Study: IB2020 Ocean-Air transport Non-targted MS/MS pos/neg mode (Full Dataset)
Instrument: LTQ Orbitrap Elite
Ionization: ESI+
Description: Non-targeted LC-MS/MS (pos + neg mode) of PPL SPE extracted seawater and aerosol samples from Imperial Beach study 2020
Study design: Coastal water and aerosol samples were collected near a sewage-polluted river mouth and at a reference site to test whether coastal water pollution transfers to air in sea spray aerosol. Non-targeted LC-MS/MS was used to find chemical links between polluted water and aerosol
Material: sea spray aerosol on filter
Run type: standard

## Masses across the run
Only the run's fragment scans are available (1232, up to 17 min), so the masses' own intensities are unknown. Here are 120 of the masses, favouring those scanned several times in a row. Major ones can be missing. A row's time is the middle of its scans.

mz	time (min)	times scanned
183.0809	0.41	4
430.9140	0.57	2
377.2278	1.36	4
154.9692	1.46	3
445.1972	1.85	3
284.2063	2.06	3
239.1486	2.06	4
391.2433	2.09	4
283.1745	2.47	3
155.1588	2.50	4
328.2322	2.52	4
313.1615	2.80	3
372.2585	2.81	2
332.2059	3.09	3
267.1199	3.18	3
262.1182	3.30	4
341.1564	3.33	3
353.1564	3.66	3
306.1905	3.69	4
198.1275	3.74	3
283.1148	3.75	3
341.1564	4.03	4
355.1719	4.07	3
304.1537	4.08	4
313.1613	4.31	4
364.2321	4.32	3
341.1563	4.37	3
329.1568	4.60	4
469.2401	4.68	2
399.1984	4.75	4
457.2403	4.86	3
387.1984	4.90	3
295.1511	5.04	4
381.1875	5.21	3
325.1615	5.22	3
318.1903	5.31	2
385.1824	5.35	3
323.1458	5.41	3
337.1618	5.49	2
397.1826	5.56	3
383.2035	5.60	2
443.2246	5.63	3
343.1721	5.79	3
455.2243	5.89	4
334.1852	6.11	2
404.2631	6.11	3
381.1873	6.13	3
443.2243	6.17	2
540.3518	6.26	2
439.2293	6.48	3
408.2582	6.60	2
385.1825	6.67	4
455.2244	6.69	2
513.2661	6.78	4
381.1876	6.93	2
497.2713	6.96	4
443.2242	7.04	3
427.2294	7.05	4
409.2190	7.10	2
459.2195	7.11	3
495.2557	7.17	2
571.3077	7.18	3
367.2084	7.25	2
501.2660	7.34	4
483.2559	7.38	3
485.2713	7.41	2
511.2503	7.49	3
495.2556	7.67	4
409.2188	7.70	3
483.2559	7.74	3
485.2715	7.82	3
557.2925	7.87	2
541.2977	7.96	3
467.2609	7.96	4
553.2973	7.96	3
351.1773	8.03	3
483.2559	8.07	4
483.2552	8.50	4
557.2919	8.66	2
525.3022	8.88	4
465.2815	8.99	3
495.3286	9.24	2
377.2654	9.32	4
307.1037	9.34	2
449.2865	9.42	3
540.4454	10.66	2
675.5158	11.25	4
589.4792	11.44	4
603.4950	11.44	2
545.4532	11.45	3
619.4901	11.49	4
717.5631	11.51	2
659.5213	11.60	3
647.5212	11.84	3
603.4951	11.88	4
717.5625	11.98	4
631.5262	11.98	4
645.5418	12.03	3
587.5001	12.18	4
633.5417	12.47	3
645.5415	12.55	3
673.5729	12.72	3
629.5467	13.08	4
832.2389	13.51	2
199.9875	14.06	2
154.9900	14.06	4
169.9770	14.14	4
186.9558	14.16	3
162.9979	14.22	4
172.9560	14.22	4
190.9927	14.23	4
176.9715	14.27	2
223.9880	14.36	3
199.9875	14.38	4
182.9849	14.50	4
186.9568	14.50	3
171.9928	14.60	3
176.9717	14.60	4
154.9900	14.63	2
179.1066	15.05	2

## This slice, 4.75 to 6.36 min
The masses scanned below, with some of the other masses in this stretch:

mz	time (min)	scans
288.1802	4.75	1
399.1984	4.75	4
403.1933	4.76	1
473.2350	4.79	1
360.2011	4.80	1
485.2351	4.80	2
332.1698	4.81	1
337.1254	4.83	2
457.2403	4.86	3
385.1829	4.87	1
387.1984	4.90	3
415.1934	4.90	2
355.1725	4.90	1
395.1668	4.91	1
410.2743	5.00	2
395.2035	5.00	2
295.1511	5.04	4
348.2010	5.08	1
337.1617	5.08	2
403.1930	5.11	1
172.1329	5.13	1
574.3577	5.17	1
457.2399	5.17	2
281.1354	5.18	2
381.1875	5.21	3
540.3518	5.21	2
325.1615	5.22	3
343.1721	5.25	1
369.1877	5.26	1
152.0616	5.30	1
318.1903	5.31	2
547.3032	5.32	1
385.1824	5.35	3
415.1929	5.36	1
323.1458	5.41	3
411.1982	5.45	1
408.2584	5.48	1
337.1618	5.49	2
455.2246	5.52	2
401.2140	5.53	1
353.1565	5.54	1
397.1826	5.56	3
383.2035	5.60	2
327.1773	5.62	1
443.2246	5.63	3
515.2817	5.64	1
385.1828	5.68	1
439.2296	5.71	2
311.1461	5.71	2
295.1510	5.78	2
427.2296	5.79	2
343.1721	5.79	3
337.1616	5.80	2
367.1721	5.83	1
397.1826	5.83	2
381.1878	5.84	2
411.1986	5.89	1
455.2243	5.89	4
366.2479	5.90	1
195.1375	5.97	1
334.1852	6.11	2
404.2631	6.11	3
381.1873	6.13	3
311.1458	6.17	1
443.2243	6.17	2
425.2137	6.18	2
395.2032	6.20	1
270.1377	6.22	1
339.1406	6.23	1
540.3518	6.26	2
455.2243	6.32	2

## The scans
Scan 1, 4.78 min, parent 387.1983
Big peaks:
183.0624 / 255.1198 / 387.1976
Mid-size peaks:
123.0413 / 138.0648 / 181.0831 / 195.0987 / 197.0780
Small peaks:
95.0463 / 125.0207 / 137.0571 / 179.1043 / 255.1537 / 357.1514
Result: Ion C17H32NaO8+, likely [M+Na]+ of C17H32O8; structure open.
Annotated peaks:
- m/z 179.1043 C9H16NaO2+
- m/z 181.0831 C8H14NaO3+
- m/z 183.0624 C7H12NaO4+
- m/z 195.0987 C9H16NaO3+
- m/z 197.0780 C8H14NaO4+
- m/z 255.1198 C11H20NaO5+
- m/z 387.1976 C17H32NaO8+ (precursor)

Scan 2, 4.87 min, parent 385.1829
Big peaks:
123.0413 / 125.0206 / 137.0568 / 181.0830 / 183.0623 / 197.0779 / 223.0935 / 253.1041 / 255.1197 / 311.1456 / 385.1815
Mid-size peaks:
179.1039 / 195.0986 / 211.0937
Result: Tentative composition C17H30NaO8+.
Annotated peaks:
- m/z 125.0206 C4H6NaO3+
- m/z 137.0568 C6H10NaO2+
- m/z 179.1039 C9H16NaO2+
- m/z 181.0830 C8H14NaO3+
- m/z 183.0623 C7H12NaO4+
- m/z 195.0986 C9H16NaO3+
- m/z 197.0779 C8H14NaO4+
- m/z 211.0937 C9H16NaO4+
- m/z 223.0935 C10H16NaO4+
- m/z 253.1041 C11H18NaO5+
- m/z 255.1197 C11H20NaO5+
- m/z 311.1456 C14H24NaO6+
- m/z 385.1815 C17H30NaO8+ (precursor)

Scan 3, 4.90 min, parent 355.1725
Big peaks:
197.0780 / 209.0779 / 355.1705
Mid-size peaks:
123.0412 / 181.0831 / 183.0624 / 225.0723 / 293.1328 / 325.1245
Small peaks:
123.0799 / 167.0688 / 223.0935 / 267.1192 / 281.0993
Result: Tentative composition C16H28NaO7+. This ion alone may not settle the call.
Annotated peaks:
- m/z 123.0799 C8H11O+
- m/z 167.0688 C9H11O3+
- m/z 181.0831 C8H14NaO3+
- m/z 183.0624 C7H12NaO4+
- m/z 197.0780 C8H14NaO4+
- m/z 209.0779 C9H14NaO4+
- m/z 223.0935 C10H16NaO4+
- m/z 225.0723 C9H14NaO5+
- m/z 281.0993 C12H18NaO6+
- m/z 325.1245 C14H22NaO7+
- m/z 355.1705 C16H28NaO7+ (precursor)

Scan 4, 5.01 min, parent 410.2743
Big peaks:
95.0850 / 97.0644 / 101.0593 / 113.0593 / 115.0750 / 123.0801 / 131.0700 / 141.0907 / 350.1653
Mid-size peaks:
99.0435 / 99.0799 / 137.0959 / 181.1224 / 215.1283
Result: Ion C19H40NO8+, likely [M+NH4]+ of C19H36O8; structure open.
Annotated peaks:
- m/z 95.0850 C7H11+
- m/z 97.0644 C6H9O+
- m/z 99.0435 C5H7O2+
- m/z 99.0799 C6H11O+
- m/z 101.0593 C5H9O2+
- m/z 113.0593 C6H9O2+
- m/z 115.0750 C6H11O2+
- m/z 123.0801 C8H11O+
- m/z 131.0700 C6H11O3+
- m/z 137.0959 C9H13O+
- m/z 141.0907 C8H13O2+
- m/z 181.1224 C11H17O2+

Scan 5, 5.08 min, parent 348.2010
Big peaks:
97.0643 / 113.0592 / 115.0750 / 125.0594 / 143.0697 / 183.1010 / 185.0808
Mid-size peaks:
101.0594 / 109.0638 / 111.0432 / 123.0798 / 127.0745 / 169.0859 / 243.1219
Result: Ion C16H30NO7+, likely [M+NH4]+ of C16H26O7; structure open.
Annotated peaks:
- m/z 97.0643 C6H9O+
- m/z 101.0594 C5H9O2+
- m/z 109.0638 C7H9O+
- m/z 111.0432 C6H7O2+
- m/z 113.0592 C6H9O2+
- m/z 115.0750 C6H11O2+
- m/z 123.0798 C8H11O+
- m/z 125.0594 C7H9O2+
- m/z 127.0745 C7H11O2+
- m/z 143.0697 C7H11O3+
- m/z 169.0859 C9H13O3+
- m/z 183.1010 C10H15O3+
- m/z 185.0808 C9H13O4+
- m/z 243.1219 C12H19O5+

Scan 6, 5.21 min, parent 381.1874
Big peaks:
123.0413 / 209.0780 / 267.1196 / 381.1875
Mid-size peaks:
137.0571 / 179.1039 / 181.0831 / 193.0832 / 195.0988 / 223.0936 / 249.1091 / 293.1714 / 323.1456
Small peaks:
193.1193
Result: Ion C18H30NaO7+, likely [M+Na]+ of C18H30O7; structure open.
Annotated peaks:
- m/z 137.0571 C6H10NaO2+
- m/z 179.1039 C9H16NaO2+
- m/z 181.0831 C8H14NaO3+
- m/z 193.0832 C9H14NaO3+
- m/z 193.1193 C10H18NaO2+
- m/z 195.0988 C9H16NaO3+
- m/z 209.0780 C9H14NaO4+
- m/z 223.0936 C10H16NaO4+
- m/z 249.1091 C12H18NaO4+
- m/z 267.1196 C12H20NaO5+
- m/z 293.1714 C15H26NaO4+
- m/z 323.1456 C15H24NaO6+
- m/z 381.1875 C18H30NaO7+ (precursor)

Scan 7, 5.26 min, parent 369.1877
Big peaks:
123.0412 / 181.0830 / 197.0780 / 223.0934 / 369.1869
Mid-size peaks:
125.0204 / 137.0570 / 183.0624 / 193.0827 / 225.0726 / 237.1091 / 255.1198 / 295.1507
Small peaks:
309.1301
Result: Ion C17H30NaO7+, likely [M+Na]+ of C17H30O7; structure open.
Annotated peaks:
- m/z 125.0204 C4H6NaO3+
- m/z 137.0570 C6H10NaO2+
- m/z 181.0830 C8H14NaO3+
- m/z 183.0624 C7H12NaO4+
- m/z 193.0827 C9H14NaO3+
- m/z 197.0780 C8H14NaO4+
- m/z 223.0934 C10H16NaO4+
- m/z 225.0726 C9H14NaO5+
- m/z 237.1091 C11H18NaO4+
- m/z 255.1198 C11H20NaO5+
- m/z 295.1507 C14H24NaO5+
- m/z 309.1301 C14H22NaO6+
- m/z 369.1869 C17H30NaO7+ (precursor)

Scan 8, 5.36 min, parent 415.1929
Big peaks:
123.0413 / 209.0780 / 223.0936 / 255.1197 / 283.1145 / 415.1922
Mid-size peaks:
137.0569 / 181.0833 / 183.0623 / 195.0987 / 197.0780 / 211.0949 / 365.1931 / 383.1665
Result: Ion C18H32NaO9+, likely [M+Na]+ of C18H32O9; structure open.
Annotated peaks:
- m/z 137.0569 C6H10NaO2+
- m/z 181.0833 C8H14NaO3+
- m/z 183.0623 C7H12NaO4+
- m/z 195.0987 C9H16NaO3+
- m/z 197.0780 C8H14NaO4+
- m/z 209.0780 C9H14NaO4+
- m/z 211.0949 C11H15O4+
- m/z 223.0936 C10H16NaO4+
- m/z 255.1197 C11H20NaO5+
- m/z 283.1145 C12H20NaO6+
- m/z 383.1665 C17H28NaO8+
- m/z 415.1922 C18H32NaO9+ (precursor)

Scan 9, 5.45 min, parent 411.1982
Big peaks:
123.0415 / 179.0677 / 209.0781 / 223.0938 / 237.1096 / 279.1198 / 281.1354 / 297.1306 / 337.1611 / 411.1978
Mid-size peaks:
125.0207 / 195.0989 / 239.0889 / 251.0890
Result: Ion C19H32NaO8+, likely [M+Na]+ of C19H32O8; structure open.
Annotated peaks:
- m/z 125.0207 C4H6NaO3+
- m/z 179.0677 C8H12NaO3+
- m/z 195.0989 C9H16NaO3+
- m/z 209.0781 C9H14NaO4+
- m/z 223.0938 C10H16NaO4+
- m/z 237.1096 C11H18NaO4+
- m/z 239.0889 C10H16NaO5+
- m/z 251.0890 C11H16NaO5+
- m/z 279.1198 C13H20NaO5+
- m/z 281.1354 C13H22NaO5+
- m/z 297.1306 C13H22NaO6+
- m/z 337.1611 C16H26NaO6+
- m/z 411.1978 C19H32NaO8+ (precursor)

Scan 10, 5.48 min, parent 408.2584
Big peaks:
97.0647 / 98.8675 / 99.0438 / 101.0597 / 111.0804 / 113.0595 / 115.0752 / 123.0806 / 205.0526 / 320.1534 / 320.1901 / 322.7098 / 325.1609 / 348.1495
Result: Tentative composition C19H38NO8+.

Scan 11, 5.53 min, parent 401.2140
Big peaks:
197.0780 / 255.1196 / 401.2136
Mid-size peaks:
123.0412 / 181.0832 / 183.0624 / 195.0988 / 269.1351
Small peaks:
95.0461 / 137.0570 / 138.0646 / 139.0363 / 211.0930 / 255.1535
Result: Ion C18H34NaO8+, likely [M+Na]+ of C18H34O8; structure open.
Annotated peaks:
- m/z 181.0832 C8H14NaO3+
- m/z 183.0624 C7H12NaO4+
- m/z 195.0988 C9H16NaO3+
- m/z 197.0780 C8H14NaO4+
- m/z 255.1196 C11H20NaO5+
- m/z 269.1351 C12H22NaO5+
- m/z 401.2136 C18H34NaO8+ (precursor)

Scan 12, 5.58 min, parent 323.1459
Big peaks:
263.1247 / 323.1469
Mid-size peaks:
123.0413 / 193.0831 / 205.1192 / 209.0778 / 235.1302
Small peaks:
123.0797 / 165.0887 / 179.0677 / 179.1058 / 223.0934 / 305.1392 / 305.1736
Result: Ion C15H24NaO6+, likely [M+Na]+ of C15H24O6; structure open.
Annotated peaks:
- m/z 123.0797 C8H11O+
- m/z 165.0887 C8H14NaO2+
- m/z 179.0677 C8H12NaO3+
- m/z 193.0831 C9H14NaO3+
- m/z 205.1192 C11H18NaO2+
- m/z 209.0778 C9H14NaO4+
- m/z 223.0934 C10H16NaO4+
- m/z 235.1302 C12H20NaO3+
- m/z 263.1247 C13H20NaO4+
- m/z 323.1469 C15H24NaO6+ (precursor)

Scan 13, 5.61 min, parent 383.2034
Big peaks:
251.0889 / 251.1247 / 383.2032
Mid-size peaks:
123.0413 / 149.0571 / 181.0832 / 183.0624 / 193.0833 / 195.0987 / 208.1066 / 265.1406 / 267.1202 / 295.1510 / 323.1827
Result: Ion C18H32NaO7+, likely [M+Na]+ of C18H32O7; structure open.
Annotated peaks:
- m/z 149.0571 C7H10NaO2+
- m/z 181.0832 C8H14NaO3+
- m/z 183.0624 C7H12NaO4+
- m/z 193.0833 C9H14NaO3+
- m/z 195.0987 C9H16NaO3+
- m/z 251.0889 C11H16NaO5+
- m/z 251.1247 C12H20NaO4+
- m/z 265.1406 C13H22NaO4+
- m/z 267.1202 C12H20NaO5+
- m/z 295.1510 C14H24NaO5+
- m/z 323.1827 C16H28NaO5+
- m/z 383.2032 C18H32NaO7+ (precursor)

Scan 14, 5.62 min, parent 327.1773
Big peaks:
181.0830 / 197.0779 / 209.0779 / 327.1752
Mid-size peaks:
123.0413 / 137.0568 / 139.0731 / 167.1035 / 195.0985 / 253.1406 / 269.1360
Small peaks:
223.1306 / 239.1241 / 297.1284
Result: Tentative composition C15H28NaO6+.
Annotated peaks:
- m/z 137.0568 C6H10NaO2+
- m/z 139.0731 C6H12NaO2+
- m/z 167.1035 C8H16NaO2+
- m/z 181.0830 C8H14NaO3+
- m/z 195.0985 C9H16NaO3+
- m/z 197.0779 C8H14NaO4+
- m/z 209.0779 C9H14NaO4+
- m/z 223.1306 C11H20NaO3+
- m/z 239.1241 C11H20NaO4+
- m/z 253.1406 C12H22NaO4+
- m/z 269.1360 C12H22NaO5+
- m/z 327.1752 C15H28NaO6+ (precursor)

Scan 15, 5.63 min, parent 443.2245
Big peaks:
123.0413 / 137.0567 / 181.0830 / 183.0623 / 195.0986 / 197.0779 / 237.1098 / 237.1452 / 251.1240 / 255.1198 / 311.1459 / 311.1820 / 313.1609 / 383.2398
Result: Tentative composition C20H36NaO9+.
Annotated peaks:
- m/z 137.0567 C6H10NaO2+
- m/z 181.0830 C8H14NaO3+
- m/z 183.0623 C7H12NaO4+
- m/z 195.0986 C9H16NaO3+
- m/z 197.0779 C8H14NaO4+
- m/z 237.1098 C11H18NaO4+
- m/z 237.1452 C12H22NaO3+
- m/z 251.1240 C12H20NaO4+
- m/z 255.1198 C11H20NaO5+
- m/z 311.1459 C14H24NaO6+
- m/z 311.1820 C15H28NaO5+
- m/z 313.1609 C14H26NaO6+

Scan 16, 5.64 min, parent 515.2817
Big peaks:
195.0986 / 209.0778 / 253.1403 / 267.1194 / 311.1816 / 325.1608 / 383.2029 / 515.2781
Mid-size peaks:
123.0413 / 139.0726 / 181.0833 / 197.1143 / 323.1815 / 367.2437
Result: Ranked ion formulas (unconfirmed): C24H44NaO10+ 0.11.

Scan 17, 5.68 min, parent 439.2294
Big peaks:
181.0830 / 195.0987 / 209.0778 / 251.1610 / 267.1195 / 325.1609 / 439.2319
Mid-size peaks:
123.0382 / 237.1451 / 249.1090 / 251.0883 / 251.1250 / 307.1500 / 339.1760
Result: Ranked ion formulas (unconfirmed): C21H36NaO8+ 0.27.

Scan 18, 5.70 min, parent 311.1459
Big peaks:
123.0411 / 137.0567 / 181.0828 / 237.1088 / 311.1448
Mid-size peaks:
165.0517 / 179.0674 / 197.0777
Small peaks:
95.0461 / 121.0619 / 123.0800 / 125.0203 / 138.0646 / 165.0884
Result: Ion C14H24NaO6+, likely [M+Na]+ of C14H24O6; structure open. A better scan would help confirm this.
Annotated peaks:
- m/z 137.0567 C6H10NaO2+
- m/z 165.0517 C7H10NaO3+
- m/z 179.0674 C8H12NaO3+
- m/z 181.0828 C8H14NaO3+
- m/z 197.0777 C8H14NaO4+
- m/z 237.1088 C11H18NaO4+
- m/z 311.1448 C14H24NaO6+ (precursor)

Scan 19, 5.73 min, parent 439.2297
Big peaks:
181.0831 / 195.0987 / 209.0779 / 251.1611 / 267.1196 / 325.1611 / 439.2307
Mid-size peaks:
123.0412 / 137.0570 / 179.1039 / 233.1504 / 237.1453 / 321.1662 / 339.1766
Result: Ion C21H36NaO8+, likely [M+Na]+ of C21H36O8; structure open.
Annotated peaks:
- m/z 137.0570 C6H10NaO2+
- m/z 179.1039 C9H16NaO2+
- m/z 181.0831 C8H14NaO3+
- m/z 195.0987 C9H16NaO3+
- m/z 209.0779 C9H14NaO4+
- m/z 233.1504 C13H22NaO2+
- m/z 237.1453 C12H22NaO3+
- m/z 251.1611 C13H24NaO3+
- m/z 267.1196 C12H20NaO5+
- m/z 321.1662 C16H26NaO5+
- m/z 325.1611 C15H26NaO6+
- m/z 339.1766 C16H28NaO6+
- m/z 439.2307 C21H36NaO8+ (precursor)

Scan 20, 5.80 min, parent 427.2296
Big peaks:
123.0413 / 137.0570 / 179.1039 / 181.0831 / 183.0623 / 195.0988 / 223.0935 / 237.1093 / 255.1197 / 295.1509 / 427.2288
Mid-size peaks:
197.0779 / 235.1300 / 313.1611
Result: Ion C20H36NaO8+, likely [M+Na]+ of C20H36O8; structure open.
Annotated peaks:
- m/z 137.0570 C6H10NaO2+
- m/z 179.1039 C9H16NaO2+
- m/z 181.0831 C8H14NaO3+
- m/z 183.0623 C7H12NaO4+
- m/z 195.0988 C9H16NaO3+
- m/z 197.0779 C8H14NaO4+
- m/z 223.0935 C10H16NaO4+
- m/z 235.1300 C12H20NaO3+
- m/z 237.1093 C11H18NaO4+
- m/z 255.1197 C11H20NaO5+
- m/z 295.1509 C14H24NaO5+
- m/z 313.1611 C14H26NaO6+
- m/z 427.2288 C20H36NaO8+ (precursor)

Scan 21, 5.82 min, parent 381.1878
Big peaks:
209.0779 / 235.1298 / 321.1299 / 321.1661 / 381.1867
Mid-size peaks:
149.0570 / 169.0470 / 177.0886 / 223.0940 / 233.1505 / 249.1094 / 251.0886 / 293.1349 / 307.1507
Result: Ion C18H30NaO7+, likely [M+Na]+ of C18H30O7; structure open.
Annotated peaks:
- m/z 149.0570 C7H10NaO2+
- m/z 169.0470 C6H10NaO4+
- m/z 177.0886 C9H14NaO2+
- m/z 209.0779 C9H14NaO4+
- m/z 223.0940 C10H16NaO4+
- m/z 233.1505 C13H22NaO2+
- m/z 235.1298 C12H20NaO3+
- m/z 249.1094 C12H18NaO4+
- m/z 251.0886 C11H16NaO5+
- m/z 293.1349 C14H22NaO5+
- m/z 307.1507 C15H24NaO5+
- m/z 321.1299 C15H22NaO6+
- m/z 321.1661 C16H26NaO5+
- m/z 381.1867 C18H30NaO7+ (precursor)

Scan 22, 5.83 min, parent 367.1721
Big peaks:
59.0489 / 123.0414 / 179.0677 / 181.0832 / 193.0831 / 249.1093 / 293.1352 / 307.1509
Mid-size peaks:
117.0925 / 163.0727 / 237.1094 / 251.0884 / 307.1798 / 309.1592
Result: Tentative composition C17H28NaO7+.
Annotated peaks:
- m/z 59.0489 C3H7O+
- m/z 163.0727 C8H12NaO2+
- m/z 179.0677 C8H12NaO3+
- m/z 181.0832 C8H14NaO3+
- m/z 193.0831 C9H14NaO3+
- m/z 237.1094 C11H18NaO4+
- m/z 249.1093 C12H18NaO4+
- m/z 251.0884 C11H16NaO5+
- m/z 293.1352 C14H22NaO5+
- m/z 307.1509 C15H24NaO5+

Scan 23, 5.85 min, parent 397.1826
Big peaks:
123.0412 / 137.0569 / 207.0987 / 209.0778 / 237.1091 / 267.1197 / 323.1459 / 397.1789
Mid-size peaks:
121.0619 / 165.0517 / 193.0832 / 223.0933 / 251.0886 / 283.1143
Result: Ion C18H30NaO8+, likely [M+Na]+ of C18H30O8; structure open.
Annotated peaks:
- m/z 121.0619 C6H10NaO+
- m/z 137.0569 C6H10NaO2+
- m/z 165.0517 C7H10NaO3+
- m/z 193.0832 C9H14NaO3+
- m/z 207.0987 C10H16NaO3+
- m/z 209.0778 C9H14NaO4+
- m/z 223.0933 C10H16NaO4+
- m/z 237.1091 C11H18NaO4+
- m/z 251.0886 C11H16NaO5+
- m/z 267.1197 C12H20NaO5+
- m/z 283.1143 C12H20NaO6+
- m/z 323.1459 C15H24NaO6+
- m/z 397.1789 C18H30NaO8+ (precursor)

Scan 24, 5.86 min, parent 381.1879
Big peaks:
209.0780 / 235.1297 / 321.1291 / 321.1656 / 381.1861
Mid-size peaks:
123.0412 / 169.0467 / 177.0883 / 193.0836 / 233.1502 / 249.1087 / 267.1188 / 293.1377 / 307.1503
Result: Ion C18H30NaO7+, likely [M+Na]+ of C18H30O7; structure open.
Annotated peaks:
- m/z 169.0467 C6H10NaO4+
- m/z 177.0883 C9H14NaO2+
- m/z 193.0836 C9H14NaO3+
- m/z 209.0780 C9H14NaO4+
- m/z 233.1502 C13H22NaO2+
- m/z 235.1297 C12H20NaO3+
- m/z 249.1087 C12H18NaO4+
- m/z 267.1188 C12H20NaO5+
- m/z 293.1377 C16H21O5+
- m/z 307.1503 C15H24NaO5+
- m/z 321.1291 C15H22NaO6+
- m/z 321.1656 C16H26NaO5+
- m/z 381.1861 C18H30NaO7+ (precursor)

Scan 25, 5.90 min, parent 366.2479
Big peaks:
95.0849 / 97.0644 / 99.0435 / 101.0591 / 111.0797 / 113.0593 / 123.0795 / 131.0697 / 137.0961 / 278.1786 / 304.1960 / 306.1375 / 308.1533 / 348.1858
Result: Low-mass fragments fit 137.0961 C9H13O+, 131.0697 C6H11O3+, 113.0593 C6H9O2+, 101.0591 C5H9O2+, 99.0435 C5H7O2+, 97.0644 C6H9O+, 95.0849 C7H11+.

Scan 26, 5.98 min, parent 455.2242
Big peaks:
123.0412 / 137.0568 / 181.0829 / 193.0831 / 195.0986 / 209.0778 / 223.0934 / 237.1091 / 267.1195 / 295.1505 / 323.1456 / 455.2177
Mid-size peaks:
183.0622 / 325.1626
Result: Ranked ion formulas (unconfirmed): C21H36NaO9+ 0.29.

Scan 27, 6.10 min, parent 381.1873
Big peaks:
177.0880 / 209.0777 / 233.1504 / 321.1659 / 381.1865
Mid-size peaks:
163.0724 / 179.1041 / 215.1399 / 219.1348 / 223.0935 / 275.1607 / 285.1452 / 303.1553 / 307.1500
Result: Ion C18H30NaO7+, likely [M+Na]+ of C18H30O7; structure open.
Annotated peaks:
- m/z 163.0724 C8H12NaO2+
- m/z 177.0880 C9H14NaO2+
- m/z 179.1041 C9H16NaO2+
- m/z 209.0777 C9H14NaO4+
- m/z 215.1399 C13H20NaO+
- m/z 219.1348 C12H20NaO2+
- m/z 223.0935 C10H16NaO4+
- m/z 233.1504 C13H22NaO2+
- m/z 275.1607 C15H24NaO3+
- m/z 303.1553 C16H24NaO4+
- m/z 307.1500 C15H24NaO5+
- m/z 321.1659 C16H26NaO5+
- m/z 381.1865 C18H30NaO7+ (precursor)

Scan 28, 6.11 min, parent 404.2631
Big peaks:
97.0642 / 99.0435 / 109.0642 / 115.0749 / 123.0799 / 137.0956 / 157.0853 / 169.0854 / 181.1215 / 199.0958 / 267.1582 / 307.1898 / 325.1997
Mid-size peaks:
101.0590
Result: Tentative composition C20H38NO7+.
Annotated peaks:
- m/z 97.0642 C6H9O+
- m/z 99.0435 C5H7O2+
- m/z 101.0590 C5H9O2+
- m/z 109.0642 C7H9O+
- m/z 115.0749 C6H11O2+
- m/z 123.0799 C8H11O+
- m/z 137.0956 C9H13O+
- m/z 157.0853 C8H13O3+
- m/z 169.0854 C9H13O3+
- m/z 181.1215 C11H17O2+
- m/z 199.0958 C10H15O4+
- m/z 307.1898 C18H27O4+
- m/z 325.1997 C18H29O5+

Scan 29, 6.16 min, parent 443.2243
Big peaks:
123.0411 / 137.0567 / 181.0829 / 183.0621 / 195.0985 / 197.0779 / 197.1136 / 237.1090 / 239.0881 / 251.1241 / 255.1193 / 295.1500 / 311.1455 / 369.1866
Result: Ranked ion formulas (unconfirmed): C20H36NaO9+ 0.18.

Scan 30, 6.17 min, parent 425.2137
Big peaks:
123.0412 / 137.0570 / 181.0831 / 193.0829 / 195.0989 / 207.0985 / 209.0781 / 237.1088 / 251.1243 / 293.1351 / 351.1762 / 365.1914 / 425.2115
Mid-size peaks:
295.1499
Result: Ion C20H34NaO8+, likely [M+Na]+ of C20H34O8; structure open. A better scan would help confirm this.
Annotated peaks:
- m/z 137.0570 C6H10NaO2+
- m/z 181.0831 C8H14NaO3+
- m/z 193.0829 C9H14NaO3+
- m/z 195.0989 C9H16NaO3+
- m/z 207.0985 C10H16NaO3+
- m/z 209.0781 C9H14NaO4+
- m/z 237.1088 C11H18NaO4+
- m/z 251.1243 C12H20NaO4+
- m/z 293.1351 C14H22NaO5+
- m/z 295.1499 C14H24NaO5+
- m/z 351.1762 C17H28NaO6+
- m/z 365.1914 C18H30NaO6+
- m/z 425.2115 C20H34NaO8+ (precursor)

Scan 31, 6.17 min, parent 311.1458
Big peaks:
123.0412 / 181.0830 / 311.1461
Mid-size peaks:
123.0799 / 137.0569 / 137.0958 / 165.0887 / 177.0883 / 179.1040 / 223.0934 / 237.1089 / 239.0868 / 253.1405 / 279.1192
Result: Tentative composition C14H24NaO6+.
Annotated peaks:
- m/z 123.0799 C8H11O+
- m/z 137.0569 C6H10NaO2+
- m/z 137.0958 C9H13O+
- m/z 165.0887 C8H14NaO2+
- m/z 177.0883 C9H14NaO2+
- m/z 179.1040 C9H16NaO2+
- m/z 181.0830 C8H14NaO3+
- m/z 223.0934 C10H16NaO4+
- m/z 237.1089 C11H18NaO4+
- m/z 253.1405 C12H22NaO4+
- m/z 279.1192 C13H20NaO5+
- m/z 311.1461 C14H24NaO6+ (precursor)

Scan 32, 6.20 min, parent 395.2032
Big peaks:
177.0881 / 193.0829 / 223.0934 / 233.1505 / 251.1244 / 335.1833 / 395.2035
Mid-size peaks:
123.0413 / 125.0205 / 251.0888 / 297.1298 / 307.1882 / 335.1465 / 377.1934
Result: Ion C19H32NaO7+, likely [M+Na]+ of C19H32O7; structure open.
Annotated peaks:
- m/z 125.0205 C4H6NaO3+
- m/z 177.0881 C9H14NaO2+
- m/z 193.0829 C9H14NaO3+
- m/z 223.0934 C10H16NaO4+
- m/z 233.1505 C13H22NaO2+
- m/z 251.0888 C11H16NaO5+
- m/z 251.1244 C12H20NaO4+
- m/z 297.1298 C13H22NaO6+
- m/z 307.1882 C18H27O4+
- m/z 335.1465 C16H24NaO6+
- m/z 335.1833 C19H27O5+
- m/z 377.1934 C19H30NaO6+
- m/z 395.2035 C19H32NaO7+ (precursor)

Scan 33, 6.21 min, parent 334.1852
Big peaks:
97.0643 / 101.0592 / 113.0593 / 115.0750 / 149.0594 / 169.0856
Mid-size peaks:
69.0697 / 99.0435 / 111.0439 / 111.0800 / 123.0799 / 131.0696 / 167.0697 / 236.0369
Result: Ion C15H28NO7+, likely [M+NH4]+ of C15H24O7; structure open.
Annotated peaks:
- m/z 69.0697 C5H9+
- m/z 97.0643 C6H9O+
- m/z 99.0435 C5H7O2+
- m/z 101.0592 C5H9O2+
- m/z 111.0439 C6H7O2+
- m/z 111.0800 C7H11O+
- m/z 113.0593 C6H9O2+
- m/z 115.0750 C6H11O2+
- m/z 123.0799 C8H11O+
- m/z 131.0696 C6H11O3+
- m/z 149.0594 C9H9O2+
- m/z 167.0697 C9H11O3+
- m/z 169.0856 C9H13O3+
Candidates for C15H24O7 [M+NH4]+, with the chance of each:
- 0.11 CC1(C)OCC(C2OC(C)(C)OC2C2OC(C)(C)OC2=O)O1
- 0.89 something else

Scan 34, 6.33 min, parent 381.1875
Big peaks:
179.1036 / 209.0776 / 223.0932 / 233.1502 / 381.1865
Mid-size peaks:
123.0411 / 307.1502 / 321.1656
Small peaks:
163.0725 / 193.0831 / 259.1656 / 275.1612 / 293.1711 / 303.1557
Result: Ion C18H30NaO7+, likely [M+Na]+ of C18H30O7; structure open.
Annotated peaks:
- m/z 163.0725 C8H12NaO2+
- m/z 179.1036 C9H16NaO2+
- m/z 193.0831 C9H14NaO3+
- m/z 209.0776 C9H14NaO4+
- m/z 223.0932 C10H16NaO4+
- m/z 233.1502 C13H22NaO2+
- m/z 259.1656 C15H24NaO2+
- m/z 275.1612 C15H24NaO3+
- m/z 293.1711 C15H26NaO4+
- m/z 303.1557 C16H24NaO4+
- m/z 307.1502 C15H24NaO5+
- m/z 321.1656 C16H26NaO5+
- m/z 381.1865 C18H30NaO7+ (precursor)

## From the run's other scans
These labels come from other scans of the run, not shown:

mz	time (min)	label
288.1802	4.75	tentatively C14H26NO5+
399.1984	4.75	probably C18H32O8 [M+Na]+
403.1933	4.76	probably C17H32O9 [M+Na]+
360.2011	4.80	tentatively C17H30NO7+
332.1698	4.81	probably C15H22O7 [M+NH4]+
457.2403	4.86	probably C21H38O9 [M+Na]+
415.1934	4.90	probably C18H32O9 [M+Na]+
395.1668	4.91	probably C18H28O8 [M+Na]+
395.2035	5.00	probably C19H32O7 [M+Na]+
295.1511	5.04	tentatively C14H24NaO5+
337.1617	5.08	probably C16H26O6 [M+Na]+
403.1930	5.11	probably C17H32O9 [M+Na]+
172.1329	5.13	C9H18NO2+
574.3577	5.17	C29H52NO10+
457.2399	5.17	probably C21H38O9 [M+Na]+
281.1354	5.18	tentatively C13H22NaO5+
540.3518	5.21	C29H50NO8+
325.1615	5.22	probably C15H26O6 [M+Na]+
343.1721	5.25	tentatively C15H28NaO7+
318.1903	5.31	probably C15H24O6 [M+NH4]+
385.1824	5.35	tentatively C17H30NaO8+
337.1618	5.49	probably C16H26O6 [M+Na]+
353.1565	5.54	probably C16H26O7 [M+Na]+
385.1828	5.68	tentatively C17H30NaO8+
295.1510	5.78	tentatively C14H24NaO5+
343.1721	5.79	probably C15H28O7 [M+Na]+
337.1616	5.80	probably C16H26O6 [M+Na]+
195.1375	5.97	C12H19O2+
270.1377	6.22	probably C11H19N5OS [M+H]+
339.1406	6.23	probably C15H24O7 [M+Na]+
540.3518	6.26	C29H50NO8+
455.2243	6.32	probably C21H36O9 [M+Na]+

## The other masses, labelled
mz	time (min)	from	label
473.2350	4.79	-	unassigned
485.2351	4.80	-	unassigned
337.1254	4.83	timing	probably [M+Na]+ of the molecule that gives 332.1698 (C15H22O7)
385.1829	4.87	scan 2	tentatively C17H30NaO8+
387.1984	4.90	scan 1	probably C17H32O8 [M+Na]+
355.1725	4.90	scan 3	tentatively C16H28NaO7+
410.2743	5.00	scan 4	probably C19H36O8 [M+NH4]+
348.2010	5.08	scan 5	probably C16H26O7 [M+NH4]+
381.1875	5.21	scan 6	probably C18H30O7 [M+Na]+
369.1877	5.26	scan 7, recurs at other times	probably C17H30O7 [M+Na]+ (perhaps background, or a peak's tail)
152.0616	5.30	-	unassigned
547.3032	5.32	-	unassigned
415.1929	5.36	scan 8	probably C18H32O9 [M+Na]+
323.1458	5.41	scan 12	probably C15H24O6 [M+Na]+
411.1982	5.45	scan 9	probably C19H32O8 [M+Na]+
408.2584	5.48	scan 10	tentatively C19H38NO8+
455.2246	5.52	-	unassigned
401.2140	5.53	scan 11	probably C18H34O8 [M+Na]+
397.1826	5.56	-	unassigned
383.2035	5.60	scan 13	probably C18H32O7 [M+Na]+
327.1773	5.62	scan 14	tentatively C15H28NaO6+
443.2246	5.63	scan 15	tentatively C20H36NaO9+
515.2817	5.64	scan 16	unassigned
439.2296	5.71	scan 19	probably C21H36O8 [M+Na]+
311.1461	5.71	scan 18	probably C14H24O6 [M+Na]+
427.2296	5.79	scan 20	probably C20H36O8 [M+Na]+
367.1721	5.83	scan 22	tentatively C17H28NaO7+
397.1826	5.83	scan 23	probably C18H30O8 [M+Na]+
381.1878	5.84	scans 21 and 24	probably C18H30O7 [M+Na]+
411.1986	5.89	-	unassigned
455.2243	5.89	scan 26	unassigned
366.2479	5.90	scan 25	unassigned
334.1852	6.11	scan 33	probably C15H24O7 [M+NH4]+
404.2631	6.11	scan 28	tentatively C20H38NO7+
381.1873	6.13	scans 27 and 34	probably C18H30O7 [M+Na]+
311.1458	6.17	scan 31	tentatively C14H24NaO6+
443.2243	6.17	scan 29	unassigned
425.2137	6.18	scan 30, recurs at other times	probably C20H34O8 [M+Na]+ (perhaps background, or a peak's tail)
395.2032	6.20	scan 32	probably C19H32O7 [M+Na]+

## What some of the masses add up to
- At 4.81 min, 2 masses probably come from one molecule, C15H22O7: 332.1698 [M+NH4]+ and 337.1254 [M+Na]+.